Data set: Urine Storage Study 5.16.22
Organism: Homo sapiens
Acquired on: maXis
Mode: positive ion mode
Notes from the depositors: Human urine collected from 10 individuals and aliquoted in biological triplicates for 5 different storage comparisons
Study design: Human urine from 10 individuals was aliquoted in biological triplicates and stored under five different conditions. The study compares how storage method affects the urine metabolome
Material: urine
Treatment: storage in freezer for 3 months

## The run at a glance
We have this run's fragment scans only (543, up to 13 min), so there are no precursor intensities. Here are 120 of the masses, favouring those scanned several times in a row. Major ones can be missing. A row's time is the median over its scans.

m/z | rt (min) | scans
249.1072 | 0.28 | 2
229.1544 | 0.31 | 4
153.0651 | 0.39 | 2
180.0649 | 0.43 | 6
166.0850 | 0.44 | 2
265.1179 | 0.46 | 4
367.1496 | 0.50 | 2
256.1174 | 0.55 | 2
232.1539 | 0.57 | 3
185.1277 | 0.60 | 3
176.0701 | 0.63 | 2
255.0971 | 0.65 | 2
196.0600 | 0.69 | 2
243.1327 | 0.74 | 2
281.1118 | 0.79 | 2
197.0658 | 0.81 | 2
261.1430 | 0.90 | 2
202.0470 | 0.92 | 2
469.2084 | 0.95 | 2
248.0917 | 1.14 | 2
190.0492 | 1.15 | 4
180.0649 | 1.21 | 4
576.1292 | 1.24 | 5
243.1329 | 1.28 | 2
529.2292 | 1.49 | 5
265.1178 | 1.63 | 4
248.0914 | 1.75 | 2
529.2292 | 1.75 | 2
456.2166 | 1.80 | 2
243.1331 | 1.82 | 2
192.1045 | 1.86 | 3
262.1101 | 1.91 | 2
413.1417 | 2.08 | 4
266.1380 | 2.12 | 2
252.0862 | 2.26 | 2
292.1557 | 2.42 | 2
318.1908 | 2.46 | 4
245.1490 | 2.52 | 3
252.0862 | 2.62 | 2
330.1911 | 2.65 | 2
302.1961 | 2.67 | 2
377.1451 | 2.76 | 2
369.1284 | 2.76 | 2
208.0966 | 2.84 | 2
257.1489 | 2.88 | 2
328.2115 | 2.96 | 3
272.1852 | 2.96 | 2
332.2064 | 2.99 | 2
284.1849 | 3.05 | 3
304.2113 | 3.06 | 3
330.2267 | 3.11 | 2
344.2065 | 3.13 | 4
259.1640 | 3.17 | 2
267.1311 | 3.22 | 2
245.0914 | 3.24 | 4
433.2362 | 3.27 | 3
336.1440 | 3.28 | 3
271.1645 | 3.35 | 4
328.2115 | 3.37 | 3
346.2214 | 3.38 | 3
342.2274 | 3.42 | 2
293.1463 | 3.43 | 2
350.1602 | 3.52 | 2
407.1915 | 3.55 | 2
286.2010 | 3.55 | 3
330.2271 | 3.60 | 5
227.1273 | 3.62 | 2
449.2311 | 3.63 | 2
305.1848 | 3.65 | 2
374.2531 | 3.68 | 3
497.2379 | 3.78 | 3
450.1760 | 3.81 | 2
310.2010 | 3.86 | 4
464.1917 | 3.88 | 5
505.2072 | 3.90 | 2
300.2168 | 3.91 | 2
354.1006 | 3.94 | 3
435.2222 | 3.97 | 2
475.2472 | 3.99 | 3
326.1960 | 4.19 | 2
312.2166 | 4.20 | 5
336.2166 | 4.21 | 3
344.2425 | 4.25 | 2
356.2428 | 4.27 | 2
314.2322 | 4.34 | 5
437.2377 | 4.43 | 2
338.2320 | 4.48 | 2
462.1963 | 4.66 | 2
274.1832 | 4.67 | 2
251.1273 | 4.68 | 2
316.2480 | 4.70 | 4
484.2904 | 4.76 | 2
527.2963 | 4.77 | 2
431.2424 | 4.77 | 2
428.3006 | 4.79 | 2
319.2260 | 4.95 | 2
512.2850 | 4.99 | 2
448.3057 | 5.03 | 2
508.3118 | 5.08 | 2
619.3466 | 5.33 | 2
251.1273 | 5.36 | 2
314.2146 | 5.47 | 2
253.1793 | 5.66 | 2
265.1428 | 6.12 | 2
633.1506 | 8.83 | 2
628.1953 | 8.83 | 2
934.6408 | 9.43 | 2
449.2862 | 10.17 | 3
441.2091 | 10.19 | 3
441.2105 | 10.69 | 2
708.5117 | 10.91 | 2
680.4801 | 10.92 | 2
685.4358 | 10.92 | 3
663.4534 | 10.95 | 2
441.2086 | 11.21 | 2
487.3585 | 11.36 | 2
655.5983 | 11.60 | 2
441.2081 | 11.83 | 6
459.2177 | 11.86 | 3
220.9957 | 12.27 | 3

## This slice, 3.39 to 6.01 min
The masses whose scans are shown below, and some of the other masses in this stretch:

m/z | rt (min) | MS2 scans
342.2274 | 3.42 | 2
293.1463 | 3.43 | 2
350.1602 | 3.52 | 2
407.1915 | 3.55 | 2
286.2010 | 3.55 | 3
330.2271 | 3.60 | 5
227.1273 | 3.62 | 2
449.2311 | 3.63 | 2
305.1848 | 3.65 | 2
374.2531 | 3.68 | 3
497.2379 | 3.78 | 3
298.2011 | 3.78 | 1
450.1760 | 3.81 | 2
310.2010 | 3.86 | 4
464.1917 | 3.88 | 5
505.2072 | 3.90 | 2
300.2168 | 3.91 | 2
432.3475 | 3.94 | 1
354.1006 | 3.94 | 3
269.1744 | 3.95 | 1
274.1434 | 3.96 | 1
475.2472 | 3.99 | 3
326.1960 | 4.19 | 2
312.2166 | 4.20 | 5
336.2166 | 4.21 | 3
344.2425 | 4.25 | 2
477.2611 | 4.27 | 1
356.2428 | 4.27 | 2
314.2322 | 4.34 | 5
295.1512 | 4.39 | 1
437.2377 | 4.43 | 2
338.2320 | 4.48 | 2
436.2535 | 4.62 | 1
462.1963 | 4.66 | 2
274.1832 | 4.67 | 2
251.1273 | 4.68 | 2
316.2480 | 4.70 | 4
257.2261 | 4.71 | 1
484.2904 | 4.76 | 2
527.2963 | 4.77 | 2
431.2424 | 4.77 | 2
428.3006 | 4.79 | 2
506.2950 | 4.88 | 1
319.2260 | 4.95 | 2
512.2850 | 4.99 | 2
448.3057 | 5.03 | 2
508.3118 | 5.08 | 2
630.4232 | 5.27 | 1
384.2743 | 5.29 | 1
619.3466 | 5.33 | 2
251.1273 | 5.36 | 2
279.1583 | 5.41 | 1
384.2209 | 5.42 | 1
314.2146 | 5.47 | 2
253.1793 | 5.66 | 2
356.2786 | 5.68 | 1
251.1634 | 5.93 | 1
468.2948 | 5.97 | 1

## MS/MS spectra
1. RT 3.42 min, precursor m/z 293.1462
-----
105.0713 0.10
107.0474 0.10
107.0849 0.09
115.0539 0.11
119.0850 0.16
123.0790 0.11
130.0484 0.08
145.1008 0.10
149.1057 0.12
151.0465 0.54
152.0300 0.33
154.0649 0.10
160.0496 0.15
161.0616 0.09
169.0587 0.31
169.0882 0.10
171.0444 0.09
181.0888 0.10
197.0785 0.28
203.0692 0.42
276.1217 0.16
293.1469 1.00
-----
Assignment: C13H22N2NaO4+; most likely C13H22N2O4 as [M+Na]+. No structure assigned. Confidence 0.91.
Peaks:
- 293.1469: precursor
- 197.0785: C8H14NaO4+ loss of C5H8N2
- 169.0882: C12H11N+•
- 160.0496: C8H9NaO2+•
- 154.0649: C11H8N+
- 152.0300: C5H7NNaO3+
- 151.0465: C5H8N2NaO2+
- 149.1057: C9H13N2+
- 145.1008: C11H13+
- 130.0484: C5H8NO3+
- 123.0790: C8H11O+
- 119.0850: C9H11+
- 115.0539: C9H7+
- 107.0849: C8H11+

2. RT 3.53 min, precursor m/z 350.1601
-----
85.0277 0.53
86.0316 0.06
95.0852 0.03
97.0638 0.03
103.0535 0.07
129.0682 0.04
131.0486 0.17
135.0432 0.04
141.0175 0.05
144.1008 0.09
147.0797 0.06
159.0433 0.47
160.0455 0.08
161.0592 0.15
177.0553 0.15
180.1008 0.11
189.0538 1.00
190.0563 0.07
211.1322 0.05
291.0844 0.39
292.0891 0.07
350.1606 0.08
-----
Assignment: C18H24NO6+; most likely C18H23NO6 as [M+H]+. No structure assigned. Confidence 0.72.
Peaks:
- 350.1606: precursor
- 291.0844: C15H15O6+ loss of C3H9N
- 211.1322: C12H19O3+
- 189.0538: C11H9O3+
- 180.1008: C10H14NO2+
- 177.0553: C13H7N+•
- 161.0592: C10H9O2+
- 159.0433: C10H7O2+
- 147.0797: C10H11O+
- 144.1008: C7H14NO2+
- 141.0175: C6H5O4+
- 135.0432: C8H7O2+
- 131.0486: C9H7O+
- 103.0535: C8H7+
- 85.0277: C4H5O2+

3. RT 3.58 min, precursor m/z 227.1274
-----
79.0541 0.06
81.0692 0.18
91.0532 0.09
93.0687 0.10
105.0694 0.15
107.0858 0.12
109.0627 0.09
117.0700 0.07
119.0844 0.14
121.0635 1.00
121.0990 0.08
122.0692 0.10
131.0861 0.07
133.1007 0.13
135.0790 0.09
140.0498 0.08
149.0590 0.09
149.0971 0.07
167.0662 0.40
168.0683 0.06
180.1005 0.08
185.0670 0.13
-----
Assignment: Composition C12H19O4+; not identified further. Possibly formed in the source. Confidence 1.00.
Peaks:
- 149.0590: C9H9O2+
- 135.0790: C9H11O+ loss of C3H8O3
- 133.1007: C10H13+ loss of C2H6O4
- 121.0635: C8H9O+
- 119.0844: C9H11+
- 117.0700: C9H9+
- 107.0858: C8H11+
- 105.0694: C8H9+
- 93.0687: C7H9+
- 91.0532: C7H7+
- 81.0692: C6H9+
- 79.0541: C6H7+

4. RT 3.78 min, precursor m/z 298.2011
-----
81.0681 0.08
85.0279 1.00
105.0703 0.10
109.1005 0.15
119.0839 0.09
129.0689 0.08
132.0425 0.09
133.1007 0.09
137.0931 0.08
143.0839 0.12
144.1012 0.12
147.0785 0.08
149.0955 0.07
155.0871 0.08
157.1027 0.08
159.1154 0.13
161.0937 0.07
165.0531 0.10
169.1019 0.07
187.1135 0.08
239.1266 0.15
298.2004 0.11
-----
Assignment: Lipid: CAR 9:2 (C16H27NO4, [M+H]+).
Peaks:
- 298.2004: precursor
- 239.1266: C13H19O4+ loss of C3H9N
- 159.1154: C12H15+
- 149.0955: C10H13O+
- 144.1012: C7H14NO2+
- 143.0839: C11H11+
- 133.1007: C10H13+
- 129.0689: C10H9+
- 119.0839: C9H11+
- 109.1005: C8H13+
- 105.0703: C8H9+
- 85.0279: C4H5O2+

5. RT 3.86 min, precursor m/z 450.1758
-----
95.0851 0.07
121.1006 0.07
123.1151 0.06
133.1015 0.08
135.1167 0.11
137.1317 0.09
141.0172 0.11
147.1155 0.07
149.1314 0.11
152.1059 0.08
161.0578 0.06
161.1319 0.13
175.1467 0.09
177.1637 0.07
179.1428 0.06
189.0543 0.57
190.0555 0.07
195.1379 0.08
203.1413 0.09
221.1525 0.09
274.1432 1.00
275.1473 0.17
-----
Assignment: C22H28NO9+; most likely C22H27NO9 as [M+H]+. No structure assigned. Confidence 0.94.
Candidates for C22H27NO9 [M+H]+, with the chance of each:
- O=C(O)C1OC(Oc2cc(C=CC=CC(=O)N3CCCCC3)ccc2O)C(O)C(O)C1O (0.19)
- O=C(O)C1OC(Oc2ccc(C=CC=CC(=O)N3CCCCC3)cc2O)C(O)C(O)C1O (in silico) (0.07)
- something else (0.74)
Peaks:
- 274.1432: C16H20NO3+
- 221.1525: C14H21O2+
- 203.1413: C14H19O+
- 195.1379: C12H19O2+
- 189.0543: C11H9O3+
- 179.1428: C12H19O+
- 177.1637: C13H21+
- 175.1467: C13H19+
- 161.1319: C12H17+
- 152.1059: C9H14NO+
- 149.1314: C11H17+
- 147.1155: C11H15+
- 141.0172: C6H5O4+
- 137.1317: C10H17+
- 135.1167: C10H15+
- 133.1015: C10H13+
- 121.1006: C9H13+
- 95.0851: C7H11+

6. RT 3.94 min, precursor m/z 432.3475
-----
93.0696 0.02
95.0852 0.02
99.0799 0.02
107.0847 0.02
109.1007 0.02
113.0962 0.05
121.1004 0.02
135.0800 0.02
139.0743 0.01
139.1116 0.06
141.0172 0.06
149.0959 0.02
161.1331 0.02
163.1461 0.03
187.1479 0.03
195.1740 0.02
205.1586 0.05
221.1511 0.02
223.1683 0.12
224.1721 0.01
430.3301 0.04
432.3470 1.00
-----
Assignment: Composition C27H46NO3+; not identified further. Confidence 0.91.
Peaks:
- 432.3470: precursor
- 223.1683: C14H23O2+
- 221.1511: C14H21O2+
- 205.1586: C14H21O+
- 195.1740: C13H23O+
- 187.1479: C14H19+
- 149.0959: C10H13O+
- 139.1116: C9H15O+
- 139.0743: C8H11O2+
- 135.0800: C9H11O+
- 121.1004: C9H13+
- 113.0962: C7H13O+
- 109.1007: C8H13+
- 107.0847: C8H11+
- 99.0799: C6H11O+
- 95.0852: C7H11+
- 93.0696: C7H9+

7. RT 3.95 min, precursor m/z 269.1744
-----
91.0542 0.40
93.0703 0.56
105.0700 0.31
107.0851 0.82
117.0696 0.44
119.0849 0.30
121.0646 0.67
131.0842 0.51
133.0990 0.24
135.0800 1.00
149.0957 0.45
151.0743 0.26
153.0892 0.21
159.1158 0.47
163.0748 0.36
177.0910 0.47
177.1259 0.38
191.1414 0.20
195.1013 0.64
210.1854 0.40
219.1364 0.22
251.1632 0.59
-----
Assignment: C15H25O4+; most likely C15H24O4 as [M+H]+. No structure assigned. Confidence 0.84.
Peaks:
- 251.1632: C15H23O3+ loss of H2O
- 219.1364: C14H19O2+
- 195.1013: C11H15O3+ loss of C4H10O
- 191.1414: C13H19O+ loss of C2H6O3
- 177.1259: C12H17O+ loss of C3H8O3
- 159.1158: C12H15+
- 151.0743: C9H11O2+
- 149.0957: C10H13O+
- 135.0800: C9H11O+
- 131.0842: C10H11+
- 121.0646: C8H9O+
- 119.0849: C9H11+
- 117.0696: C9H9+
- 107.0851: C8H11+
- 105.0700: C8H9+
- 93.0703: C7H9+
- 91.0542: C7H7+

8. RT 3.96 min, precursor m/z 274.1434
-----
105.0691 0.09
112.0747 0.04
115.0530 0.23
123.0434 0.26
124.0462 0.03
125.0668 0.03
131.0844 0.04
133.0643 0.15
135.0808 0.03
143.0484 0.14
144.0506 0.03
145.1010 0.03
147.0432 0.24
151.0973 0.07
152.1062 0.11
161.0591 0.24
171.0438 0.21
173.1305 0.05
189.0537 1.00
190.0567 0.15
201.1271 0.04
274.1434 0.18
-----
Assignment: Composition C16H20NO3+; not identified further. Confidence 1.00.
Peaks:
- 274.1434: precursor
- 201.1271: C14H17O+ loss of C2H3NO2
- 189.0537: C11H9O3+ loss of C5H11N
- 173.1305: C13H17+
- 171.0438: C11H7O2+
- 161.0591: C10H9O2+
- 152.1062: C9H14NO+
- 147.0432: C9H7O2+
- 143.0484: C10H7O+
- 133.0643: C9H9O+
- 131.0844: C10H11+
- 123.0434: C7H7O2+
- 115.0530: C9H7+
- 112.0747: C6H10NO+
- 105.0691: C8H9+

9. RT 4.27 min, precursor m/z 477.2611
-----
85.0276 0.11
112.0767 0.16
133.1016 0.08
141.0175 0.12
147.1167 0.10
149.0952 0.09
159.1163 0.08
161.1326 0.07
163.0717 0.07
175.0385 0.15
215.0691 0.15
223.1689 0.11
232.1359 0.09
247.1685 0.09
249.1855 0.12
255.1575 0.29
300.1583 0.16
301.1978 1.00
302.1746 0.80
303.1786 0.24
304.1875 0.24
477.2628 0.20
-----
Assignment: Fragments with one fitting formula: 161.1326 C12H17+, 159.1163 C12H15+, 147.1167 C11H15+, 85.0276 C4H5O2+.

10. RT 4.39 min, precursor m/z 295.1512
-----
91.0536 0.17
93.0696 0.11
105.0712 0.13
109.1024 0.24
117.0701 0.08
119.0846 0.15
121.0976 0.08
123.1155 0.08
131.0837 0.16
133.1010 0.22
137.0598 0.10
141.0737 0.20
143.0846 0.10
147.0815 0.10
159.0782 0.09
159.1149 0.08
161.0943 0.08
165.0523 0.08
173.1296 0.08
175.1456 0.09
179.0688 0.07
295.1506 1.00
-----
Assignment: C14H24NaO5+; most likely C14H24O5 as [M+Na]+. No structure assigned. This ion alone may not settle the call. Confidence 0.82.
Peaks:
- 295.1506: precursor
- 165.0523: C7H10NaO3+
- 161.0943: C11H13O+
- 159.0782: C9H12NaO+
- 143.0846: C11H11+
- 137.0598: C8H9O2+
- 133.1010: C10H13+
- 123.1155: C9H15+
- 119.0846: C9H11+
- 117.0701: C9H9+
- 93.0696: C7H9+
- 91.0536: C7H7+

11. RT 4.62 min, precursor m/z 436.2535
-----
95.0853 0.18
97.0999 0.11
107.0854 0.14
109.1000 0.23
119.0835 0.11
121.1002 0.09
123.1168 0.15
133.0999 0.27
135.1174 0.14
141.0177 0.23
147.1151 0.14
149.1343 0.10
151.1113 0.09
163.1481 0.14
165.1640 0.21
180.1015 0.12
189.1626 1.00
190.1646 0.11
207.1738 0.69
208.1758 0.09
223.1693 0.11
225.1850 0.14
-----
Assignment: C20H38NO9+; most likely C20H34O9 as [M+NH4]+. No structure assigned. Confidence 0.92.
Peaks:
- 225.1850: C14H25O2+
- 223.1693: C14H23O2+
- 207.1738: C14H23O+
- 189.1626: C14H21+
- 180.1015: C10H14NO2+
- 165.1640: C12H21+
- 163.1481: C12H19+
- 151.1113: C10H15O+
- 147.1151: C11H15+
- 141.0177: C6H5O4+
- 133.0999: C10H13+
- 123.1168: C9H15+
- 121.1002: C9H13+
- 109.1000: C8H13+
- 107.0854: C8H11+
- 97.0999: C7H13+
- 95.0853: C7H11+

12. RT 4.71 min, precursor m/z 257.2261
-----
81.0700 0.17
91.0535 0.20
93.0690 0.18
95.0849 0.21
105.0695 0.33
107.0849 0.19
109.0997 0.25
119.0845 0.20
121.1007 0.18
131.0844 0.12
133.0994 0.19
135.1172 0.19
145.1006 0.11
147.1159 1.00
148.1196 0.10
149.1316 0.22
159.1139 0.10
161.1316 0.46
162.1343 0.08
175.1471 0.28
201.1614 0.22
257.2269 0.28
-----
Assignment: Composition C19H29+; not identified further. Confidence 1.00.
Candidates, with the chance of each:
- Androstane-3,17-diol, CC12CCC3C(CCC4CC(O)CCC43C)C1CCC2O as [M+H-2H2O]+ (0.17)
- CC12CCCC1C1CC=C3CC(O)CCC3(C)C1CC2 as [M+H-H2O]+ (0.09)
- CC12CCCC=C1CCC1C2CCC2(C)C(O)CCC12 as [M+H-H2O]+ (0.09)
- something else (0.65)
Peaks:
- 257.2269: precursor
- 175.1471: C13H19+ loss of C6H10
- 161.1316: C12H17+ loss of C7H12
- 149.1316: C11H17+
- 147.1159: C11H15+
- 145.1006: C11H13+
- 131.0844: C10H11+
- 121.1007: C9H13+
- 119.0845: C9H11+
- 109.0997: C8H13+
- 107.0849: C8H11+
- 105.0695: C8H9+
- 95.0849: C7H11+
- 93.0690: C7H9+
- 91.0535: C7H7+
- 81.0700: C6H9+

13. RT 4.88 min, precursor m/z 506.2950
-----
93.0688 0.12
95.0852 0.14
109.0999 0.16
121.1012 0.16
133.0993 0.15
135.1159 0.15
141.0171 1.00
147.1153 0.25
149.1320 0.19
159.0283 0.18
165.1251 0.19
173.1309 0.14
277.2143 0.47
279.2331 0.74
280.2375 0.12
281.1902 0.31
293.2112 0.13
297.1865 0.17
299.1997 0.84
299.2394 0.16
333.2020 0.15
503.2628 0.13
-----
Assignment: C24H44NO10+; most likely C24H40O10 as [M+NH4]+. No structure assigned.

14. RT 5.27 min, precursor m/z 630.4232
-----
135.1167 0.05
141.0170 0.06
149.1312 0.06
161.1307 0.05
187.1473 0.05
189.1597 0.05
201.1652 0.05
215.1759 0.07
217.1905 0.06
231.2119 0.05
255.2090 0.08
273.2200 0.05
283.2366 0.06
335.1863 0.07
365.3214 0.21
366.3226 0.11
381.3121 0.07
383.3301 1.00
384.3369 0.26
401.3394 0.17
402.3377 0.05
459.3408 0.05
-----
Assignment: C33H60NO10+; most likely C33H56O10 as [M+NH4]+. No structure assigned. Much of the strong signal is not assigned to this ion.

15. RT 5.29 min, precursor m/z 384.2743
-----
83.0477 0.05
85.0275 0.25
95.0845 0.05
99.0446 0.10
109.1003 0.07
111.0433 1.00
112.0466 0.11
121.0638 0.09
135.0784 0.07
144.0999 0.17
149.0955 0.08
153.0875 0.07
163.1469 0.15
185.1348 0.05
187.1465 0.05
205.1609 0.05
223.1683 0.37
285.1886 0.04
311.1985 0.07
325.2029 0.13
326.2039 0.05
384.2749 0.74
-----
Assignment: Composition C21H38NO5+; not identified further. Confidence 0.99.
Peaks:
- 384.2749: precursor
- 223.1683: C14H23O2+
- 187.1465: C14H19+
- 163.1469: C12H19+
- 149.0955: C10H13O+
- 121.0638: C8H9O+
- 111.0433: C6H7O2+
- 109.1003: C8H13+
- 99.0446: C5H7O2+
- 95.0845: C7H11+
- 85.0275: C4H5O2+

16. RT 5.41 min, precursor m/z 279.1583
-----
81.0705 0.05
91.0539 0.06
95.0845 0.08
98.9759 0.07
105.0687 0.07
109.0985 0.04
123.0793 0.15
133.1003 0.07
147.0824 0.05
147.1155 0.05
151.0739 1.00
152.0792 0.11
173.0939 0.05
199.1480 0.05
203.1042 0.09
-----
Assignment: Composition C16H23O4+; not identified further. Confidence 1.00.
Peaks:
- 199.1480: C15H19+ loss of CH4O4
- 151.0739: C9H11O2+
- 147.1155: C11H15+
- 133.1003: C10H13+
- 123.0793: C8H11O+
- 105.0687: C8H9+
- 95.0845: C7H11+
- 91.0539: C7H7+
- 81.0705: C6H9+

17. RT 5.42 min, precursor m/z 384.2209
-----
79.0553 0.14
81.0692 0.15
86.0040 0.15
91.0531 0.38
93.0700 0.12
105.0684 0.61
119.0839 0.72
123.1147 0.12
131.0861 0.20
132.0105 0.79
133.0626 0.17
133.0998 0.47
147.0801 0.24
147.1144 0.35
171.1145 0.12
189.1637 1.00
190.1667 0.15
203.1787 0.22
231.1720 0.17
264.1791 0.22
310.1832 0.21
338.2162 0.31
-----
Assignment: C20H34NO4S+; most likely C20H33NO4S as [M+H]+. No structure assigned. Confidence 0.70.
Peaks:
- 310.1832: C17H28NO2S+ loss of C3H6O2
- 231.1720: C16H23O+
- 203.1787: C15H23+
- 189.1637: C14H21+
- 147.0801: C10H11O+
- 133.0998: C10H13+
- 132.0105: C4H6NO2S+
- 119.0839: C9H11+
- 105.0684: C8H9+
- 93.0700: C7H9+
- 91.0531: C7H7+
- 81.0692: C6H9+

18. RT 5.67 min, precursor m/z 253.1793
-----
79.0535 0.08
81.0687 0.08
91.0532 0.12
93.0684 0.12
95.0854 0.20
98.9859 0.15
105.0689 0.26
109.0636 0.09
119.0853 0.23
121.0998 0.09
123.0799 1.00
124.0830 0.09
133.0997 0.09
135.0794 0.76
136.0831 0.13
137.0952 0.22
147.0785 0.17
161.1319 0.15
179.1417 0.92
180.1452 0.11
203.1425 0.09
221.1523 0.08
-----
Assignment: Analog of 1,2-Dihydro-alpha-santonin (CC1=C2C3OC(=O)C(C)C3CCC2(C)CCC1=O); mass difference +4.0313, +H4. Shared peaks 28, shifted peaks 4. Formula C15H24O3, [M+H]+. The link is tentative.
Peaks:
- 221.1523: C14H21O2+ loss of CH4O
- 203.1425: C14H19O+
- 179.1417: C12H19O+ loss of C3H6O2
- 161.1319: C12H17+ loss of C3H8O3
- 137.0952: C9H13O+
- 135.0794: C9H11O+
- 133.0997: C10H13+
- 123.0799: C8H11O+
- 121.0998: C9H13+
- 119.0853: C9H11+
- 109.0636: C7H9O+
- 105.0689: C8H9+
- 95.0854: C7H11+
- 93.0684: C7H9+
- 91.0532: C7H7+
- 81.0687: C6H9+

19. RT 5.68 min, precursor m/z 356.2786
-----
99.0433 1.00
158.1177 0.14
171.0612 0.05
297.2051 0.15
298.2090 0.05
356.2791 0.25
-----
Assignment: Composition C20H38NO4+; not identified further. Confidence 0.95.
Peaks:
- 356.2791: precursor
- 297.2051: C17H29O4+ loss of C3H9N
- 158.1177: C8H16NO2+
- 99.0433: C5H7O2+

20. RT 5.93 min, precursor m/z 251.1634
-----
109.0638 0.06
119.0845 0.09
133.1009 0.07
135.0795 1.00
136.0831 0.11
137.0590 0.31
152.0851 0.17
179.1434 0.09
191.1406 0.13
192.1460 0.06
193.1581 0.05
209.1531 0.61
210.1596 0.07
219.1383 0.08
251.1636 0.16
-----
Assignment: Composition C15H23O3+; not identified further. Confidence 0.99.
Peaks:
- 251.1636: precursor
- 219.1383: C14H19O2+ loss of CH4O
- 209.1531: C13H21O2+ loss of C2H2O
- 193.1581: C13H21O+ loss of C2H2O2
- 137.0590: C8H9O2+
- 135.0795: C9H11O+
- 133.1009: C10H13+
- 119.0845: C9H11+
- 109.0638: C7H9O+

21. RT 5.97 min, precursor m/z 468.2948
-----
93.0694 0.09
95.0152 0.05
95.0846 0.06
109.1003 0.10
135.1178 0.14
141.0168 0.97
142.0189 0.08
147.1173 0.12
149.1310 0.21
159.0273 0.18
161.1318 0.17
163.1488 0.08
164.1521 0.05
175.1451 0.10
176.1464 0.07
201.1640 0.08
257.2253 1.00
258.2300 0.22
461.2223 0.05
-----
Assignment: C25H42NO7+; most likely C25H38O7 as [M+NH4]+. No structure assigned. Confidence 0.91.
Candidates for C25H38O7 [M+NH4]+, with the chance of each:
- CC12C=CCC1C1CCC3CC(OC4OC(C(=O)O)C(O)C(O)C4O)CCC3(C)C1CC2 (0.25)
- something else (0.75)
Peaks:
- 257.2253: C19H29+
- 201.1640: C15H21+
- 161.1318: C12H17+
- 159.0273: C6H7O5+
- 149.1310: C11H17+
- 141.0168: C6H5O4+
- 109.1003: C8H13+
- 95.0846: C7H11+
- 93.0694: C7H9+

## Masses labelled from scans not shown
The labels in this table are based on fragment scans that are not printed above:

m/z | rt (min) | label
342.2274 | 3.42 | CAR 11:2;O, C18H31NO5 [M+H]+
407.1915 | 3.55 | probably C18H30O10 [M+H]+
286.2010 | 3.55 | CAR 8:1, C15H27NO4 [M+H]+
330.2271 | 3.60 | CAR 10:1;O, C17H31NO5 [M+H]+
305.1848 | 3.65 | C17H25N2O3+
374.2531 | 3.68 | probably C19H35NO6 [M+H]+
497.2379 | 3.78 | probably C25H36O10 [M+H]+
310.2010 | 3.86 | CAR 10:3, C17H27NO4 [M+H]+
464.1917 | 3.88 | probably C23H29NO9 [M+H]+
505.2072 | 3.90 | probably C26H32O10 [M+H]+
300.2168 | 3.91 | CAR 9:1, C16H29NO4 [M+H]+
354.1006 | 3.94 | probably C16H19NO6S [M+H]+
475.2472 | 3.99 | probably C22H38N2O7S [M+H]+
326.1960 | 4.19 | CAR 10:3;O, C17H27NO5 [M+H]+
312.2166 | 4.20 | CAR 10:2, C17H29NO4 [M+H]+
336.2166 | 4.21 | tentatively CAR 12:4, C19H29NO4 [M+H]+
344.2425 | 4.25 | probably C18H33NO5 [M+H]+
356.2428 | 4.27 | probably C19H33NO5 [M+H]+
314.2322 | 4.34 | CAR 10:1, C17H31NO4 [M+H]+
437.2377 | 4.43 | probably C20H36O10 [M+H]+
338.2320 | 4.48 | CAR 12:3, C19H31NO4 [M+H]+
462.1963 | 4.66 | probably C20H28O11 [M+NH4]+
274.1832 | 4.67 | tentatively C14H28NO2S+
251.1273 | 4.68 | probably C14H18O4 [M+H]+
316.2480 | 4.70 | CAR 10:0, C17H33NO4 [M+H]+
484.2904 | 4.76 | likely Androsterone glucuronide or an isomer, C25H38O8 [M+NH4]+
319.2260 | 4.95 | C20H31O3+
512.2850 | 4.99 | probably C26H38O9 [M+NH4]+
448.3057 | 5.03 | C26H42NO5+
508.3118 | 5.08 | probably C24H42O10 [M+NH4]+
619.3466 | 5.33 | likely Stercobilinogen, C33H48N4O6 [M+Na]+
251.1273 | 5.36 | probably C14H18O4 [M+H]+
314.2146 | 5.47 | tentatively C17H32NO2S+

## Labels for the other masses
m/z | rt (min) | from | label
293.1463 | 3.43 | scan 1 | probably C13H22N2O4 [M+Na]+
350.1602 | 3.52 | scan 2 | probably C18H23NO6 [M+H]+
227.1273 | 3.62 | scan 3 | C12H19O4+
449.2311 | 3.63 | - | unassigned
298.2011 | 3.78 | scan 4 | CAR 9:2, C16H27NO4 [M+H]+
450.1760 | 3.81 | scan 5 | probably C22H27NO9 [M+H]+
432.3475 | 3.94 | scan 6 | C27H46NO3+
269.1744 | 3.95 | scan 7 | probably C15H24O4 [M+H]+
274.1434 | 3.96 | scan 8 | C16H20NO3+
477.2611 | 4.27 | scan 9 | unassigned
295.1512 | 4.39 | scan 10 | probably C14H24O5 [M+Na]+
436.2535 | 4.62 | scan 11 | probably C20H34O9 [M+NH4]+
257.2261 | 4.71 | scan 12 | C19H29+
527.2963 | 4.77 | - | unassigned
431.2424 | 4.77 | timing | probably [M+H-2H2O]+ of the molecule that gives 484.2904 (likely Androsterone glucuronide or an isomer)
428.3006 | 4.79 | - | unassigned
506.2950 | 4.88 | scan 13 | probably C24H40O10 [M+NH4]+
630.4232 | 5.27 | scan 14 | probably C33H56O10 [M+NH4]+ (the spectrum may be mixed)
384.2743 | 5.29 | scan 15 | C21H38NO5+
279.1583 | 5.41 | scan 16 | C16H23O4+
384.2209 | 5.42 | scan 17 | probably C20H33NO4S [M+H]+
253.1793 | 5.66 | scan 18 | probably C15H24O3 [M+H]+
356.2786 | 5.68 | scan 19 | C20H38NO4+
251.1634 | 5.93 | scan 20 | C15H23O3+
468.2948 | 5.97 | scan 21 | probably C25H38O7 [M+NH4]+

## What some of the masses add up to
- At 4.76 min, 2 masses probably come from one molecule, likely Androsterone glucuronide or an isomer (C25H38O8): 484.2904 [M+NH4]+ and 431.2424 [M+H-2H2O]+.